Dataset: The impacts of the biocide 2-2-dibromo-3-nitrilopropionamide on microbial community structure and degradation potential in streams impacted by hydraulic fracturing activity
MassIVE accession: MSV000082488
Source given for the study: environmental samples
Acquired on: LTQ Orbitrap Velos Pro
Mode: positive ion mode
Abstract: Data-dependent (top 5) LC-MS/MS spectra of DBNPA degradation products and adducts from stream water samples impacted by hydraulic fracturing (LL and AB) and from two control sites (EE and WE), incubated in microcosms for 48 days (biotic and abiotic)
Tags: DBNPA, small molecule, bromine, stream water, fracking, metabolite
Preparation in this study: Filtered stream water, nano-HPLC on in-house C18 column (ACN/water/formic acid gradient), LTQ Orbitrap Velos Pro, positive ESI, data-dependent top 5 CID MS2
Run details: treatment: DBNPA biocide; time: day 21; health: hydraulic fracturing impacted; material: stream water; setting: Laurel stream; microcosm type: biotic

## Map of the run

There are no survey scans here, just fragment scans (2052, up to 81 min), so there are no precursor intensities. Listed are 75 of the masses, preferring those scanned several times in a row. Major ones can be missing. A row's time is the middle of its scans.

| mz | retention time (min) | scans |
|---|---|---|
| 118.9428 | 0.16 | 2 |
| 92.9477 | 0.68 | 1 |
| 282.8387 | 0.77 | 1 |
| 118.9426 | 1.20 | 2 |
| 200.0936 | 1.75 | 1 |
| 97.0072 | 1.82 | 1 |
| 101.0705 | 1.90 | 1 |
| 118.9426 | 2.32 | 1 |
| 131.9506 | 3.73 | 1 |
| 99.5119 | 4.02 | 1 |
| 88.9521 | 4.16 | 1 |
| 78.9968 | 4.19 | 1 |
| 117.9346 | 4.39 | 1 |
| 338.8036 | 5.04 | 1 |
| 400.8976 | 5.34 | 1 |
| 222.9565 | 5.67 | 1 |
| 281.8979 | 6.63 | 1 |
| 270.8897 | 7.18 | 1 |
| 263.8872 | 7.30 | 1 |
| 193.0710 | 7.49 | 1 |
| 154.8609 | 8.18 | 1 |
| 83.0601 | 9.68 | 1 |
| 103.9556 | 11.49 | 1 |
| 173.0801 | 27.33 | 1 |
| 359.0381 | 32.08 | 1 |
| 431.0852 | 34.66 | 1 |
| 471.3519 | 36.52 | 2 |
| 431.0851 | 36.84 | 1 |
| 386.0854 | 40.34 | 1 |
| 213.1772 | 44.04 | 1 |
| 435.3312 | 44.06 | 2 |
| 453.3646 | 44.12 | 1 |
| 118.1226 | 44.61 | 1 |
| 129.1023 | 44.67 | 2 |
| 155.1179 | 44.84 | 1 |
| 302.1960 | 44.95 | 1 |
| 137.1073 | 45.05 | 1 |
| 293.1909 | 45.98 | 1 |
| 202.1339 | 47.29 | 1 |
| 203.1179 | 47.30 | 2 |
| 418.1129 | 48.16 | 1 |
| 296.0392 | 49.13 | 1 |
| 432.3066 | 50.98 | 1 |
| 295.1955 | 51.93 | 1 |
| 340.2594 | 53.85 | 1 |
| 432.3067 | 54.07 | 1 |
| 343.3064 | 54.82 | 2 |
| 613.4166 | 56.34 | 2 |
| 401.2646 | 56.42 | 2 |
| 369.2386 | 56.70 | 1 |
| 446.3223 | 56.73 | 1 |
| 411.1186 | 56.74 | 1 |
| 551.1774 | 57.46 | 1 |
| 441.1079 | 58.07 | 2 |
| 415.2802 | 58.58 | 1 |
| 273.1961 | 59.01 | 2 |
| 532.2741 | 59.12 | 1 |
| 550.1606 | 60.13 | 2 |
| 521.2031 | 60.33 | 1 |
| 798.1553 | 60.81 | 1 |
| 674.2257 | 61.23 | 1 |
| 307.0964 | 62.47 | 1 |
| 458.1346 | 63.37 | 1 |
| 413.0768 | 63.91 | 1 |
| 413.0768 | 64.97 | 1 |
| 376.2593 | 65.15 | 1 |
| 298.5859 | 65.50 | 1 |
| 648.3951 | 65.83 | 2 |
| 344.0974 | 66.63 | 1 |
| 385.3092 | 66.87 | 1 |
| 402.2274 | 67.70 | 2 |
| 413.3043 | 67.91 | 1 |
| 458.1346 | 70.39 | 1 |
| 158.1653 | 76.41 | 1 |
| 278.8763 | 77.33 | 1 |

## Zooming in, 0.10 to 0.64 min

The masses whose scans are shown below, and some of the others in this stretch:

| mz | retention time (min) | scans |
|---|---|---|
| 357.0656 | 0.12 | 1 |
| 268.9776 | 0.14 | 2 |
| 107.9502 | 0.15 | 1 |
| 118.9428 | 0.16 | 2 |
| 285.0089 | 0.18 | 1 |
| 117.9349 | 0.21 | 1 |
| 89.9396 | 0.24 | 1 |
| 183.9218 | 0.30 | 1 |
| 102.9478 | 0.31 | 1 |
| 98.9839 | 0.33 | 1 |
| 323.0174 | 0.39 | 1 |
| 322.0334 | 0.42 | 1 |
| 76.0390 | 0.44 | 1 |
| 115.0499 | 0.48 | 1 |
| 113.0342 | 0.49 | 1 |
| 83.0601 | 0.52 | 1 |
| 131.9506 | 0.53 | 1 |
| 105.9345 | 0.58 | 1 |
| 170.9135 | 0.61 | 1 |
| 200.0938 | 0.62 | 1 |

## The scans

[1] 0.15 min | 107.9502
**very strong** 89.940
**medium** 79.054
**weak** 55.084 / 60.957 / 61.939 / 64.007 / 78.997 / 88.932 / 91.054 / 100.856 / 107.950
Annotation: Losses from the precursor: H2O to 89.940.

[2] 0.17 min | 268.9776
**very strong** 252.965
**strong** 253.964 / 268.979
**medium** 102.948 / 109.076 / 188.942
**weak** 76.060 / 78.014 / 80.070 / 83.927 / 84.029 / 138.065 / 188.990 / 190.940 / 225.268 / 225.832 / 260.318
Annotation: Reads as inorganic or metal-containing ion. (p = 0.80)

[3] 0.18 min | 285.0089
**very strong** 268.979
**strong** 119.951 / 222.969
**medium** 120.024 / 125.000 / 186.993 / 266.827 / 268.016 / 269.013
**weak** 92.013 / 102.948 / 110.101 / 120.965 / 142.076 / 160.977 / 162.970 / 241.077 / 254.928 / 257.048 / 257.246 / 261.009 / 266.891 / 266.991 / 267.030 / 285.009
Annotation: Reads as inorganic or metal-containing ion. (p = 0.80)

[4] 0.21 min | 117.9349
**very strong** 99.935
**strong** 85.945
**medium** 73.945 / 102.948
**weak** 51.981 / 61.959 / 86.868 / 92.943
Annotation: Reads as inorganic or metal-containing ion. (p = 0.80)

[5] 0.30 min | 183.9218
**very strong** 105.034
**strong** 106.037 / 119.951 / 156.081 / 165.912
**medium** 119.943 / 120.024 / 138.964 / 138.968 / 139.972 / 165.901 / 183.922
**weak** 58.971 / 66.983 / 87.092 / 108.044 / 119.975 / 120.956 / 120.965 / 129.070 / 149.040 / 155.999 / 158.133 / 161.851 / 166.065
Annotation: Losses from the precursor: H2O to 165.912.

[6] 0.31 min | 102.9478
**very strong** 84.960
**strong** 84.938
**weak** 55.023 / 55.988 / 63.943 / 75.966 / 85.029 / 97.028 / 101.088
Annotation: Reads as inorganic or metal-containing ion. (p = 0.80)

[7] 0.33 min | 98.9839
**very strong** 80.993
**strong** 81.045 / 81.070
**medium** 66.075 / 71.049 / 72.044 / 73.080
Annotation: Not annotated.

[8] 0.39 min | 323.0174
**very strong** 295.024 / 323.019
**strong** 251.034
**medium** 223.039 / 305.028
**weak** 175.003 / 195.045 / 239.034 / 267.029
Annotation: Losses from the precursor: CO to 295.024. Ranked ion formulas (unconfirmed): C9H11N2O9S+, score 0.28.

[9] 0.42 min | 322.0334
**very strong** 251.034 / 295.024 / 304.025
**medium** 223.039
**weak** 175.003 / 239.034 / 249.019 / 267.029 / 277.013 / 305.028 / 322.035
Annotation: Losses from the precursor: H2O to 304.025, HCN to 295.024. Ranked ion formulas (unconfirmed): C9H12N3O8S+, score 0.61. If right, neutral C9H11N3O8S, [M+H]+. Assuming C9H12N3O8S+: fragment formulas: 304.025 C9H10N3O7S+, 295.024 C8H11N2O8S+, 251.034 C7H11N2O6S+, 223.039 C6H11N2O5S+.

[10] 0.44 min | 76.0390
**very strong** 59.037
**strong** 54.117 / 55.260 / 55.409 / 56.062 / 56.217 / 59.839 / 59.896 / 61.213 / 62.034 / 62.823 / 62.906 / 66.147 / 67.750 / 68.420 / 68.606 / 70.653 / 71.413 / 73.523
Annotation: Ion C2H6NO2+, likely [M+H]+ of C2H5NO2; structure open. Much of the strong signal is not assigned to this ion.

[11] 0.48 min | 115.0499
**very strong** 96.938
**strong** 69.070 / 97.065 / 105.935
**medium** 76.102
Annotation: Ion C4H7N2O2+, likely [M+H]+ of C4H6N2O2; structure open. Much of the strong signal is not assigned to this ion.

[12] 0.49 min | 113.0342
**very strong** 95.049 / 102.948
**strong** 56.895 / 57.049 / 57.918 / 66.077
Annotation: Ion C4H5N2O2+, likely [M+H]+ of C4H4N2O2; structure open. Much of the strong signal is not assigned to this ion.

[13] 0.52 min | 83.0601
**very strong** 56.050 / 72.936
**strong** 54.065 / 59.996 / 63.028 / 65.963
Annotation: Ion C4H7N2+, likely [M+H]+ of C4H6N2; structure open. Much of the strong signal is not assigned to this ion.

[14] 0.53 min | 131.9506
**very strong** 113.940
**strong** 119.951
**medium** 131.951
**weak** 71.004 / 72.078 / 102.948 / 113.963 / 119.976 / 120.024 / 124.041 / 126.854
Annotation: Reads as inorganic or metal-containing ion. (p = 0.80)

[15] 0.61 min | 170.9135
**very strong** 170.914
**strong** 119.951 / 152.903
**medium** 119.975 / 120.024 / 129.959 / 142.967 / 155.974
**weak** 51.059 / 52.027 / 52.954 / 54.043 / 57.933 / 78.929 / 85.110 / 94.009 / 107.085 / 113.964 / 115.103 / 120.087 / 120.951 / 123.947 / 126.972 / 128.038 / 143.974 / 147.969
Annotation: Reads as inorganic or metal-containing ion. (p = 0.80)

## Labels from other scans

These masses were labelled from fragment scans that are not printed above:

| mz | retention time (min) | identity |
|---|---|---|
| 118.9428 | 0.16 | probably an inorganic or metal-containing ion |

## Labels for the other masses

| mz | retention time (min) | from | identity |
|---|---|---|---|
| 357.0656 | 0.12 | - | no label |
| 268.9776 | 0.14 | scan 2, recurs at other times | probably an inorganic or metal-containing ion (perhaps background, or a peak's tail) |
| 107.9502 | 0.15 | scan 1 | no label |
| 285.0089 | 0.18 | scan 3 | probably an inorganic or metal-containing ion |
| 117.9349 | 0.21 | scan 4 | probably an inorganic or metal-containing ion |
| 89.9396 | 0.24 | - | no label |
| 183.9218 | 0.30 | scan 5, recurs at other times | no label (perhaps background, or a peak's tail) |
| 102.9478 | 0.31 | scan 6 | probably an inorganic or metal-containing ion |
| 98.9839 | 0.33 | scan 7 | no label |
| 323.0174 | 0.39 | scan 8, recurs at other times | no label (perhaps background, or a peak's tail) |
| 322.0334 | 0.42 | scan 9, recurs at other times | no label (perhaps background, or a peak's tail) |
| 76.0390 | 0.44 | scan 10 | probably C2H5NO2 [M+H]+ (the spectrum may be mixed) |
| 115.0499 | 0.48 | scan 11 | probably C4H6N2O2 [M+H]+ (the spectrum may be mixed) |
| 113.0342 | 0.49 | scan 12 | probably C4H4N2O2 [M+H]+ (the spectrum may be mixed) |
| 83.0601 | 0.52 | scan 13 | probably C4H6N2 [M+H]+ (the spectrum may be mixed) |
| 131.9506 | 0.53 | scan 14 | probably an inorganic or metal-containing ion |
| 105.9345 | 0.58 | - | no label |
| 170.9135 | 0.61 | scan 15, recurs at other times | probably an inorganic or metal-containing ion (perhaps background, or a peak's tail) |
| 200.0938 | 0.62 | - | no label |